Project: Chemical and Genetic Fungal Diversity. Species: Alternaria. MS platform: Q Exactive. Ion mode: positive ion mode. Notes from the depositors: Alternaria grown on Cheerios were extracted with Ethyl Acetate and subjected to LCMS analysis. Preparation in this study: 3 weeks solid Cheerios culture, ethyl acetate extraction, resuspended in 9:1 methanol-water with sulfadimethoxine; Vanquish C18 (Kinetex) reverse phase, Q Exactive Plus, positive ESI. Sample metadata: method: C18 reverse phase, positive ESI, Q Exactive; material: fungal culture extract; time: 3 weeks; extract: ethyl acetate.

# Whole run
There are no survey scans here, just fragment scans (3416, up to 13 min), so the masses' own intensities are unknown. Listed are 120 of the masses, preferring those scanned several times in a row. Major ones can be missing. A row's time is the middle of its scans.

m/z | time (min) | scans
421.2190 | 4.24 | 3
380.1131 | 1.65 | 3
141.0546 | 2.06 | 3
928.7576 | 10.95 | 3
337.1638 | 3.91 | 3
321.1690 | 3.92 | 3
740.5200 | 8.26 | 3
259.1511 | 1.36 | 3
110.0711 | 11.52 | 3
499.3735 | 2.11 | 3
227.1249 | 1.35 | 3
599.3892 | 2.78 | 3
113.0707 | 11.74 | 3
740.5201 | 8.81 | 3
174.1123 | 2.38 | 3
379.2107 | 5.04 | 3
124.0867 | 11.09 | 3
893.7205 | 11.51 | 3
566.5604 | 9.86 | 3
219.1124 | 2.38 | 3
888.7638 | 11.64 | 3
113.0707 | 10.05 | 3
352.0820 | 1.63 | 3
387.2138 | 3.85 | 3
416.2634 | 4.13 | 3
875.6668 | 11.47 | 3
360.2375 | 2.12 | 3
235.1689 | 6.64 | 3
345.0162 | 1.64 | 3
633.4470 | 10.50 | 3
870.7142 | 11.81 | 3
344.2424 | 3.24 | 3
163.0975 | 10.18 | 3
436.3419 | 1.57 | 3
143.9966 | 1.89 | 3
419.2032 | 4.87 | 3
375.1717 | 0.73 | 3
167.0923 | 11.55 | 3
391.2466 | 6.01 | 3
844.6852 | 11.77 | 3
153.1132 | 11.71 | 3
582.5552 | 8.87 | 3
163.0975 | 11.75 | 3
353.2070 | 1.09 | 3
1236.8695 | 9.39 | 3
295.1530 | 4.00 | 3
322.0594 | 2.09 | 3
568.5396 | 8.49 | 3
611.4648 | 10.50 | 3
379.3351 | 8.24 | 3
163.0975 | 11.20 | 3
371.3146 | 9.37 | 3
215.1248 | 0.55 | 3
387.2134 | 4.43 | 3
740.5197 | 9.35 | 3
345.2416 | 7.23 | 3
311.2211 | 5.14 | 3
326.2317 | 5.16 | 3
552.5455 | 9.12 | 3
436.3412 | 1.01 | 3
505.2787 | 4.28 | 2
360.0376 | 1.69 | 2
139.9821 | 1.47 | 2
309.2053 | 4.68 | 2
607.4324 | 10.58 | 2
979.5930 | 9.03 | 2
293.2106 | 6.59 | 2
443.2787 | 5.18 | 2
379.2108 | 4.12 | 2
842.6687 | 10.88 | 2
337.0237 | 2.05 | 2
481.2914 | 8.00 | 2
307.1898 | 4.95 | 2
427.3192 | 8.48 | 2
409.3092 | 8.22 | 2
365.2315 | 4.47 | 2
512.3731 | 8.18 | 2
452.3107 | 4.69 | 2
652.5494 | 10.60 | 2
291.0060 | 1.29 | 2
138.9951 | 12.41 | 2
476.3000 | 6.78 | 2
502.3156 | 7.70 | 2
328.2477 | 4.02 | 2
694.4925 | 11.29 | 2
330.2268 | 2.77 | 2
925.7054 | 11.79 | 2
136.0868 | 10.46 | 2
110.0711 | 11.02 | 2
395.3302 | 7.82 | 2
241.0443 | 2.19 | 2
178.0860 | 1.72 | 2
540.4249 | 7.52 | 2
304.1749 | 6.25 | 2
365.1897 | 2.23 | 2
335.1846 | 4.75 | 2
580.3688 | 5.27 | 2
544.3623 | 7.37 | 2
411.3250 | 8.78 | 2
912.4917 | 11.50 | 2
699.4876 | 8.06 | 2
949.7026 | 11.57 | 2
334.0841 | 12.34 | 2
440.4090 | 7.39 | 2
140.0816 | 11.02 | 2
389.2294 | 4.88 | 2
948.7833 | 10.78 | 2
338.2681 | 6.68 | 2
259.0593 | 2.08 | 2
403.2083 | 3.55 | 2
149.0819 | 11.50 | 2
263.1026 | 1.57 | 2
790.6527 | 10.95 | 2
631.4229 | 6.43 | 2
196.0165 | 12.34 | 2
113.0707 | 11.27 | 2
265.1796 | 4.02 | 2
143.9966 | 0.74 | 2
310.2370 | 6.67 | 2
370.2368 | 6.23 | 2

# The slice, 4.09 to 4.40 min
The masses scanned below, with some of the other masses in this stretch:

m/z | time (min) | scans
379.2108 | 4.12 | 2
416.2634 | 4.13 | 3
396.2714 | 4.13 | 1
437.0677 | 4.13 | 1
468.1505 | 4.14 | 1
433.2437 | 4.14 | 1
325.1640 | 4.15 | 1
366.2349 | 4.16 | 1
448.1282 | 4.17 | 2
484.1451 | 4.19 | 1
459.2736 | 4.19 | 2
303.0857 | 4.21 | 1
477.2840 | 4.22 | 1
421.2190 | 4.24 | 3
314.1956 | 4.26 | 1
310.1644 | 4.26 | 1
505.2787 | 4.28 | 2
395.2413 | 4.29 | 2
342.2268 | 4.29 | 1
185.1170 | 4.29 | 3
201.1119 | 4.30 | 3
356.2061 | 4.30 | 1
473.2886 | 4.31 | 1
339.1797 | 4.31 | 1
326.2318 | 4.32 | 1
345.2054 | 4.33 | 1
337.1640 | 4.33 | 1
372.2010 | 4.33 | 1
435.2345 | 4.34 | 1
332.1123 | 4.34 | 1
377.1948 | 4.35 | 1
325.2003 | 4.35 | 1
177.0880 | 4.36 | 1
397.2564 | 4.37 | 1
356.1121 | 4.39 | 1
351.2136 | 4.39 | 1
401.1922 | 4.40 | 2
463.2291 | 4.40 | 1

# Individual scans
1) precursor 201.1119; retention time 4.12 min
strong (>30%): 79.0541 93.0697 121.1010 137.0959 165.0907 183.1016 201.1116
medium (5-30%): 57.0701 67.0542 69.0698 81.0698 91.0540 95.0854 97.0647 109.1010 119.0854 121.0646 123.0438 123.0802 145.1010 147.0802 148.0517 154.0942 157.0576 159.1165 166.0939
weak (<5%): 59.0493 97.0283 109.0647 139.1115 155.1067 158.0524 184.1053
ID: Ion formula C10H17O4+; adduct and structure open.
Annotated peaks:
m/z 201.1116 C10H17O4+ (precursor)
m/z 183.1016 C10H15O3+
m/z 165.0907 C10H13O2+
m/z 155.1067 C9H15O2+
m/z 147.0802 C10H11O+
m/z 139.1115 C9H15O+
m/z 137.0959 C9H13O+
m/z 123.0802 C8H11O+
m/z 123.0438 C7H7O2+
m/z 121.0646 C8H9O+
m/z 119.0854 C9H11+
m/z 109.1010 C8H13+
m/z 109.0647 C7H9O+
m/z 97.0647 C6H9O+
m/z 97.0283 C5H5O2+
m/z 95.0854 C7H11+
m/z 93.0697 C7H9+
m/z 91.0540 C7H7+
m/z 81.0698 C6H9+
m/z 79.0541 C6H7+
m/z 69.0698 C5H9+
m/z 67.0542 C5H7+
m/z 59.0493 C3H7O+
m/z 57.0701 C4H9+

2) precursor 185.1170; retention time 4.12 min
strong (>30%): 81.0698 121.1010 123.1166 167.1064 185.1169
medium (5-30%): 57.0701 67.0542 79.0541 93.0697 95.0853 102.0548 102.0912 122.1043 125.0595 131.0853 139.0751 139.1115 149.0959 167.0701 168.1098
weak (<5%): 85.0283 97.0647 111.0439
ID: Ion C10H17O3+, likely [M+H]+ of C10H16O3; structure open.
Annotated peaks:
m/z 185.1169 C10H17O3+ (precursor)
m/z 167.1064 C10H15O2+
m/z 149.0959 C10H13O+
m/z 139.1115 C9H15O+
m/z 139.0751 C8H11O2+
m/z 131.0853 C10H11+
m/z 125.0595 C7H9O2+
m/z 123.1166 C9H15+
m/z 111.0439 C6H7O2+
m/z 97.0647 C6H9O+
m/z 95.0853 C7H11+
m/z 93.0697 C7H9+
m/z 85.0283 C4H5O2+
m/z 81.0698 C6H9+
m/z 79.0541 C6H7+
m/z 67.0542 C5H7+
m/z 57.0701 C4H9+

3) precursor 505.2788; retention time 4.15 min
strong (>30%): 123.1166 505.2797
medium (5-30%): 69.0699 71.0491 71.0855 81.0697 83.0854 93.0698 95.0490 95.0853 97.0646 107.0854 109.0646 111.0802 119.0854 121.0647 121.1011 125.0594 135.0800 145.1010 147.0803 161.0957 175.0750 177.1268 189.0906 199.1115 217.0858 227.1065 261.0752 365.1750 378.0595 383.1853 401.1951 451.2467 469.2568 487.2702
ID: Ion formula C28H41O8+; adduct and structure open.
Annotated peaks:
m/z 505.2797 C28H41O8+ (precursor)
m/z 469.2568 C28H37O6+
m/z 451.2467 C28H35O5+
m/z 401.1951 C23H29O6+
m/z 261.0752 C14H13O5+
m/z 227.1065 C15H15O2+
m/z 217.0858 C13H13O3+
m/z 199.1115 C14H15O+
m/z 189.0906 C12H13O2+
m/z 177.1268 C12H17O+
m/z 175.0750 C11H11O2+
m/z 161.0957 C11H13O+
m/z 147.0803 C10H11O+
m/z 145.1010 C11H13+
m/z 135.0800 C9H11O+
m/z 125.0594 C7H9O2+
m/z 123.1166 C9H15+
m/z 121.0647 C8H9O+
m/z 119.0854 C9H11+
m/z 111.0802 C7H11O+
m/z 109.0646 C7H9O+
m/z 107.0854 C8H11+
m/z 97.0646 C6H9O+
m/z 95.0853 C7H11+
m/z 95.0490 C6H7O+
m/z 93.0698 C7H9+
m/z 83.0854 C6H11+
m/z 81.0697 C6H9+
m/z 71.0855 C5H11+
m/z 71.0491 C4H7O+
m/z 69.0699 C5H9+

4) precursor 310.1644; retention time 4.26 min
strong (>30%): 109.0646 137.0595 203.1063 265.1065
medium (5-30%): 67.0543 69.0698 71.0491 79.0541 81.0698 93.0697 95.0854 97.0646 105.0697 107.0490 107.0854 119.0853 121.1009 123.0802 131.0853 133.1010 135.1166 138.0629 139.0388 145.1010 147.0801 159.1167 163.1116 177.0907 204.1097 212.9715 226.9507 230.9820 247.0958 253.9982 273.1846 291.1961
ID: Ion C16H24NO5+, likely [M+NH4]+ of C16H20O5; structure open.
Annotated peaks:
m/z 265.1065 C14H17O5+
m/z 247.0958 C14H15O4+
m/z 203.1063 C13H15O2+
m/z 177.0907 C11H13O2+
m/z 163.1116 C11H15O+
m/z 159.1167 C12H15+
m/z 147.0801 C10H11O+
m/z 145.1010 C11H13+
m/z 139.0388 C7H7O3+
m/z 137.0595 C8H9O2+
m/z 135.1166 C10H15+
m/z 133.1010 C10H13+
m/z 131.0853 C10H11+
m/z 123.0802 C8H11O+
m/z 119.0853 C9H11+
m/z 109.0646 C7H9O+
m/z 107.0854 C8H11+
m/z 107.0490 C7H7O+
m/z 105.0697 C8H9+
m/z 97.0646 C6H9O+
m/z 95.0854 C7H11+
m/z 93.0697 C7H9+
m/z 81.0698 C6H9+
m/z 79.0541 C6H7+
m/z 71.0491 C4H7O+
m/z 69.0698 C5H9+
m/z 67.0543 C5H7+

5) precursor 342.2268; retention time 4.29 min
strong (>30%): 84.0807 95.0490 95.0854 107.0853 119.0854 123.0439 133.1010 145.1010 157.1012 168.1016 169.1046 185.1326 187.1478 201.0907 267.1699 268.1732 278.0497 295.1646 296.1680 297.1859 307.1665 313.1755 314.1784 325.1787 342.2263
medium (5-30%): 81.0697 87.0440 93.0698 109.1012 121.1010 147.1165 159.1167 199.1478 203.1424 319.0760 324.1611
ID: Ion formula C18H32NO5+; adduct and structure open. A better scan would help confirm this.

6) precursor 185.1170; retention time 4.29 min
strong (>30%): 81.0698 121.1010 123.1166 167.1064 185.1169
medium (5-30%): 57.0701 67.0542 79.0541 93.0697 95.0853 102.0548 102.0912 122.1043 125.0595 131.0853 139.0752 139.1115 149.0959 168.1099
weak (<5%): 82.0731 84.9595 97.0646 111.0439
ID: Ion C10H17O3+, likely [M+H]+ of C10H16O3; structure open.
Annotated peaks:
m/z 185.1169 C10H17O3+ (precursor)
m/z 167.1064 C10H15O2+
m/z 149.0959 C10H13O+
m/z 139.1115 C9H15O+
m/z 139.0752 C8H11O2+
m/z 131.0853 C10H11+
m/z 125.0595 C7H9O2+
m/z 123.1166 C9H15+
m/z 111.0439 C6H7O2+
m/z 97.0646 C6H9O+
m/z 95.0853 C7H11+
m/z 93.0697 C7H9+
m/z 81.0698 C6H9+
m/z 79.0541 C6H7+
m/z 67.0542 C5H7+
m/z 57.0701 C4H9+

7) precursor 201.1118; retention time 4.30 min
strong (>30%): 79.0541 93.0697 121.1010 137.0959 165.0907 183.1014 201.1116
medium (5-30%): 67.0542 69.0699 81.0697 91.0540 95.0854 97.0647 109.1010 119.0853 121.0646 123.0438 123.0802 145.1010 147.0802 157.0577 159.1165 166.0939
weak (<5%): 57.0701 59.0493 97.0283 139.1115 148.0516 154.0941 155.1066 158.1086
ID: Ion formula C10H17O4+; adduct and structure open.
Annotated peaks:
m/z 201.1116 C10H17O4+ (precursor)
m/z 183.1014 C10H15O3+
m/z 165.0907 C10H13O2+
m/z 155.1066 C9H15O2+
m/z 147.0802 C10H11O+
m/z 139.1115 C9H15O+
m/z 137.0959 C9H13O+
m/z 123.0802 C8H11O+
m/z 123.0438 C7H7O2+
m/z 121.0646 C8H9O+
m/z 119.0853 C9H11+
m/z 109.1010 C8H13+
m/z 97.0647 C6H9O+
m/z 97.0283 C5H5O2+
m/z 95.0854 C7H11+
m/z 93.0697 C7H9+
m/z 91.0540 C7H7+
m/z 81.0697 C6H9+
m/z 79.0541 C6H7+
m/z 69.0699 C5H9+
m/z 67.0542 C5H7+
m/z 59.0493 C3H7O+
m/z 57.0701 C4H9+

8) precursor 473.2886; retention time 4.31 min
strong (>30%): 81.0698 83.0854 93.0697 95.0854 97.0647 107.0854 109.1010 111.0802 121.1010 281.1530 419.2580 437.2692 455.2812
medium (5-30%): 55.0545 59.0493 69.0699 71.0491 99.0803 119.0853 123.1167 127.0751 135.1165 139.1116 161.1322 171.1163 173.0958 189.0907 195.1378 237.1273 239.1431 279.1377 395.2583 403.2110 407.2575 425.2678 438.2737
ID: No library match. No confident formula. Losses from the precursor: 3 H2O to 419.2580. Low-mass fragments fit 171.1163 C13H15+, 161.1322 C12H17+, 139.1116 C9H15O+, 135.1165 C10H15+, 127.0751 C7H11O2+, 123.1167 C9H15+, 119.0853 C9H11+, 111.0802 C7H11O+, 109.1010 C8H13+, 107.0854 C8H11+, 99.0803 C6H11O+, 97.0647 C6H9O+, 95.0854 C7H11+, 93.0697 C7H9+, 83.0854 C6H11+, 81.0698 C6H9+, 71.0491 C4H7O+, 69.0699 C5H9+, 59.0493 C3H7O+, 55.0545 C4H7+.

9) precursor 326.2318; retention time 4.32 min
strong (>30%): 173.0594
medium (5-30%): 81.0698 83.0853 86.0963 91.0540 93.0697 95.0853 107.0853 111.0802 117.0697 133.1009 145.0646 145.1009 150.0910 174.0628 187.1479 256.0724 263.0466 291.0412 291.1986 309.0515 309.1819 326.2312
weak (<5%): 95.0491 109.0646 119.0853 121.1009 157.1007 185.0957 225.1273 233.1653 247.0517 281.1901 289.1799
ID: Ion C18H32NO4+, likely [M+NH4]+ of C18H28O4; structure open.
Annotated peaks:
m/z 326.2312 C18H32NO4+ (precursor)
m/z 173.0594 C11H9O2+
m/z 157.1007 C12H13+
m/z 150.0910 C9H12NO+
m/z 145.1009 C11H13+
m/z 145.0646 C10H9O+
m/z 133.1009 C10H13+
m/z 119.0853 C9H11+
m/z 117.0697 C9H9+
m/z 111.0802 C7H11O+
m/z 109.0646 C7H9O+
m/z 107.0853 C8H11+
m/z 95.0853 C7H11+
m/z 95.0491 C6H7O+
m/z 93.0697 C7H9+
m/z 91.0540 C7H7+
m/z 83.0853 C6H11+
m/z 81.0698 C6H9+

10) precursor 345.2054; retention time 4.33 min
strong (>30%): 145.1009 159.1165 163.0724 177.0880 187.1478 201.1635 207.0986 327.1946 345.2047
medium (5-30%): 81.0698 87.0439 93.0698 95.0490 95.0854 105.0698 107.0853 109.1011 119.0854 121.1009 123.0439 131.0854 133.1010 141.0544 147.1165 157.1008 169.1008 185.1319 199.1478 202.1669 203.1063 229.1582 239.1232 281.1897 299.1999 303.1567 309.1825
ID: Ion formula C21H29O4+; adduct and structure open.
Annotated peaks:
m/z 345.2047 C21H29O4+ (precursor)
m/z 327.1946 C21H27O3+
m/z 299.1999 C20H27O2+
m/z 281.1897 C20H25O+
m/z 229.1582 C16H21O+
m/z 203.1063 C13H15O2+
m/z 201.1635 C15H21+
m/z 199.1478 C15H19+
m/z 187.1478 C14H19+
m/z 185.1319 C14H17+
m/z 169.1008 C13H13+
m/z 159.1165 C12H15+
m/z 157.1008 C12H13+
m/z 147.1165 C11H15+
m/z 145.1009 C11H13+
m/z 141.0544 C7H9O3+
m/z 133.1010 C10H13+
m/z 131.0854 C10H11+
m/z 123.0439 C7H7O2+
m/z 119.0854 C9H11+
m/z 109.1011 C8H13+
m/z 107.0853 C8H11+
m/z 105.0698 C8H9+
m/z 95.0854 C7H11+
m/z 95.0490 C6H7O+
m/z 93.0698 C7H9+
m/z 87.0439 C4H7O2+
m/z 81.0698 C6H9+

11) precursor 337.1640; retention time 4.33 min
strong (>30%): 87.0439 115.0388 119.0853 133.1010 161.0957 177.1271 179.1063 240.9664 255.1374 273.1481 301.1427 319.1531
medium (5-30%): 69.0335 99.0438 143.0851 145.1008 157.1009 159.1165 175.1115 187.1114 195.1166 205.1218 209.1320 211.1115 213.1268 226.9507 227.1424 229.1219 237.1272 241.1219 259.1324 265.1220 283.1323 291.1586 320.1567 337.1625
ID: Ion formula C18H25O6+; adduct and structure open.
Annotated peaks:
m/z 337.1625 C18H25O6+ (precursor)
m/z 319.1531 C18H23O5+
m/z 301.1427 C18H21O4+
m/z 291.1586 C17H23O4+
m/z 283.1323 C18H19O3+
m/z 273.1481 C17H21O3+
m/z 265.1220 C18H17O2+
m/z 259.1324 C16H19O3+
m/z 255.1374 C17H19O2+
m/z 241.1219 C16H17O2+
m/z 237.1272 C17H17O+
m/z 229.1219 C15H17O2+
m/z 227.1424 C16H19O+
m/z 213.1268 C15H17O+
m/z 211.1115 C15H15O+
m/z 209.1320 C16H17+
m/z 205.1218 C13H17O2+
m/z 195.1166 C15H15+
m/z 187.1114 C13H15O+
m/z 179.1063 C11H15O2+
m/z 177.1271 C12H17O+
m/z 175.1115 C12H15O+
m/z 161.0957 C11H13O+
m/z 159.1165 C12H15+
m/z 157.1009 C12H13+
m/z 145.1008 C11H13+
m/z 143.0851 C11H11+
m/z 133.1010 C10H13+
m/z 119.0853 C9H11+
m/z 115.0388 C5H7O3+
m/z 99.0438 C5H7O2+
m/z 87.0439 C4H7O2+
m/z 69.0335 C4H5O+

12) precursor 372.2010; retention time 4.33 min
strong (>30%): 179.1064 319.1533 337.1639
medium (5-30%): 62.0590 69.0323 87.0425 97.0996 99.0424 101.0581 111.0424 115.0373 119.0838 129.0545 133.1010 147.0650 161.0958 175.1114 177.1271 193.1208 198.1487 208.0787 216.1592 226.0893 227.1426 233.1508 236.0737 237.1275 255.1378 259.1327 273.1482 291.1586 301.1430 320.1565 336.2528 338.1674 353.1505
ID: Ion C18H30NO7+, likely [M+NH4]+ of C18H26O7; structure open.
Annotated peaks:
m/z 337.1639 C18H25O6+
m/z 319.1533 C18H23O5+
m/z 301.1430 C18H21O4+
m/z 291.1586 C17H23O4+
m/z 273.1482 C17H21O3+
m/z 259.1327 C16H19O3+
m/z 255.1378 C17H19O2+
m/z 237.1275 C17H17O+
m/z 227.1426 C16H19O+
m/z 216.1592 C11H22NO3+
m/z 198.1487 C11H20NO2+
m/z 179.1064 C11H15O2+
m/z 177.1271 C12H17O+
m/z 175.1114 C12H15O+
m/z 161.0958 C11H13O+
m/z 147.0650 C6H11O4+
m/z 133.1010 C10H13+
m/z 129.0545 C6H9O3+

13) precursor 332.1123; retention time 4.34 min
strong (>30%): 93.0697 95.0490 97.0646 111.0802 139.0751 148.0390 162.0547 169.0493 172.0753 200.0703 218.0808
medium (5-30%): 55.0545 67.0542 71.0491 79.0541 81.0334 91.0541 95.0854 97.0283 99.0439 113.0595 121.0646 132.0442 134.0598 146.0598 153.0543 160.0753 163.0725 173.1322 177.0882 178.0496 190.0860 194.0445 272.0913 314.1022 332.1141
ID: Ion formula C17H18NO6+; adduct and structure open.
Annotated peaks:
m/z 332.1141 C17H18NO6+ (precursor)
m/z 314.1022 C17H16NO5+
m/z 272.0913 C15H14NO4+
m/z 218.0808 C12H12NO3+
m/z 200.0703 C12H10NO2+
m/z 194.0445 C9H8NO4+
m/z 190.0860 C11H12NO2+
m/z 178.0496 C9H8NO3+
m/z 172.0753 C11H10NO+
m/z 169.0493 C8H9O4+
m/z 162.0547 C9H8NO2+
m/z 160.0753 C10H10NO+
m/z 153.0543 C8H9O3+
m/z 148.0390 C8H6NO2+
m/z 146.0598 C9H8NO+
m/z 139.0751 C8H11O2+
m/z 134.0598 C8H8NO+
m/z 132.0442 C8H6NO+
m/z 121.0646 C8H9O+
m/z 113.0595 C6H9O2+
m/z 111.0802 C7H11O+
m/z 99.0439 C5H7O2+
m/z 97.0646 C6H9O+
m/z 97.0283 C5H5O2+
m/z 95.0854 C7H11+
m/z 95.0490 C6H7O+
m/z 93.0697 C7H9+
m/z 91.0541 C7H7+
m/z 81.0334 C5H5O+
m/z 79.0541 C6H7+
m/z 71.0491 C4H7O+
m/z 67.0542 C5H7+
m/z 55.0545 C4H7+

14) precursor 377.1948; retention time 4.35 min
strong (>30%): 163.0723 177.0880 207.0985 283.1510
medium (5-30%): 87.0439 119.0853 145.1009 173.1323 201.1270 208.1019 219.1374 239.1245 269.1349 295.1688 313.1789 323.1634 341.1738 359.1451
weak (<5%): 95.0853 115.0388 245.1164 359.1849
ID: Ion formula C21H29O6+; adduct and structure open. A better scan would help confirm this. Much of the strong signal is not assigned to this ion.

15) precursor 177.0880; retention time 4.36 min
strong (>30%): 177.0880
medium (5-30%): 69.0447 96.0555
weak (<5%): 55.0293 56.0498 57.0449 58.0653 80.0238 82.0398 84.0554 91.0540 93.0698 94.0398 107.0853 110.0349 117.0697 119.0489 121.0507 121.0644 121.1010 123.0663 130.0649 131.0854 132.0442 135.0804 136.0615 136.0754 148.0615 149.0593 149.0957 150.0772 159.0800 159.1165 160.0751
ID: Tentative composition C7H9N6+.
Annotated peaks:
m/z 177.0880 C7H9N6+ (precursor)
m/z 150.0772 C6H8N5+
m/z 148.0615 C6H6N5+
m/z 136.0615 C5H6N5+
m/z 123.0663 C5H7N4+
m/z 96.0555 C4H6N3+
m/z 94.0398 C4H4N3+
m/z 84.0554 C3H6N3+
m/z 82.0398 C3H4N3+
m/z 80.0238 C3H2N3+
m/z 69.0447 C3H5N2+
m/z 57.0449 C2H5N2+
m/z 56.0498 C3H6N+
m/z 55.0293 C2H3N2+

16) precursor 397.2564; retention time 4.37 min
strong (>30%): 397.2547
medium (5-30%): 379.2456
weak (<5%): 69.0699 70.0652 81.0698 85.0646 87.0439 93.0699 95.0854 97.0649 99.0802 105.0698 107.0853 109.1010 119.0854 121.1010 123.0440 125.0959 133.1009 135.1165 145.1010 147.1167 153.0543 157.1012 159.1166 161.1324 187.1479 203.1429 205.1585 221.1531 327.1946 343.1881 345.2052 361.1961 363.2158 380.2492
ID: Ion C20H38NaO6+, likely [M+Na]+ of C20H38O6; structure open. Class: Prenol lipids.
Annotated peaks:
m/z 397.2547 C20H38NaO6+ (precursor)
m/z 379.2456 C20H36NaO5+
m/z 205.1585 C14H21O+
m/z 203.1429 C14H19O+
m/z 187.1479 C14H19+
m/z 161.1324 C12H17+
m/z 159.1166 C12H15+
m/z 157.1012 C12H13+
m/z 153.0543 C8H9O3+
m/z 147.1167 C11H15+
m/z 145.1010 C11H13+
m/z 135.1165 C10H15+
m/z 133.1009 C10H13+
m/z 125.0959 C8H13O+
m/z 123.0440 C7H7O2+
m/z 119.0854 C9H11+
m/z 109.1010 C8H13+
m/z 107.0853 C8H11+
m/z 105.0698 C8H9+
m/z 99.0802 C6H11O+
m/z 97.0649 C6H9O+
m/z 95.0854 C7H11+
m/z 93.0699 C7H9+
m/z 87.0439 C4H7O2+
m/z 85.0646 C5H9O+
m/z 81.0698 C6H9+
m/z 69.0699 C5H9+

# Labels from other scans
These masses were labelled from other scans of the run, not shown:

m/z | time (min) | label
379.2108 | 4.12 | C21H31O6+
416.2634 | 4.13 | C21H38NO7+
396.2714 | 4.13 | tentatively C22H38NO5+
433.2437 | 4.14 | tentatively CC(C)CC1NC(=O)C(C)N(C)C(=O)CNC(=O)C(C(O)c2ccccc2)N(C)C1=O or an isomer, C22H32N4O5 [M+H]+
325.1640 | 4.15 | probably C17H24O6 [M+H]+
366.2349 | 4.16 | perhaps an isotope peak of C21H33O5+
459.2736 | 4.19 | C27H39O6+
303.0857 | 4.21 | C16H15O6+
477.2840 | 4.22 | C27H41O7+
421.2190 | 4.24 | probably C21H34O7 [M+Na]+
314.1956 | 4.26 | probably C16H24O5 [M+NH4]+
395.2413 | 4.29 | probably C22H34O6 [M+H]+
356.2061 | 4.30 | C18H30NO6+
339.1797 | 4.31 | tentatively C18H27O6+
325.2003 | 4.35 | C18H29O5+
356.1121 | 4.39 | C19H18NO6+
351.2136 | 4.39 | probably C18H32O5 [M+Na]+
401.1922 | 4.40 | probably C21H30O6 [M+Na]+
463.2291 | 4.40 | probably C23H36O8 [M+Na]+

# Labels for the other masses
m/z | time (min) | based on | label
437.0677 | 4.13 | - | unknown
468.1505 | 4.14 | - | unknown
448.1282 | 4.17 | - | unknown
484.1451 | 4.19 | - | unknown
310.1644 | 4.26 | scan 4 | probably C16H20O5 [M+NH4]+
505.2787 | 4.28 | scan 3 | C28H41O8+
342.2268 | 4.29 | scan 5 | probably C18H32NO5+
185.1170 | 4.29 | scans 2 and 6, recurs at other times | probably C10H16O3 [M+H]+ (perhaps background, or a peak's tail)
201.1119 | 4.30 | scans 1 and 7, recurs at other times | C10H17O4+ (perhaps background, or a peak's tail)
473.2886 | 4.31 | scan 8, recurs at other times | unknown (perhaps background, or a peak's tail)
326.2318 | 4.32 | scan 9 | probably C18H28O4 [M+NH4]+
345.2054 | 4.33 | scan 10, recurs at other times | C21H29O4+ (perhaps background, or a peak's tail)
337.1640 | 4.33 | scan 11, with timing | probably [M+H-H2O]+ of the molecule that gives 372.2010 (C18H26O7)
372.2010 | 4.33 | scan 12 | probably C18H26O7 [M+NH4]+
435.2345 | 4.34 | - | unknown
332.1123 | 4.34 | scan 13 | C17H18NO6+
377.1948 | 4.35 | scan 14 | probably C21H29O6+ (the spectrum may be mixed)
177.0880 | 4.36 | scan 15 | tentatively C7H9N6+
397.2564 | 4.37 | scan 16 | probably C20H38O6 [M+Na]+

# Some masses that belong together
- At 4.33 min, 2 masses probably come from one molecule, C18H26O7: 372.2010 [M+NH4]+ and 337.1640 [M+H-H2O]+.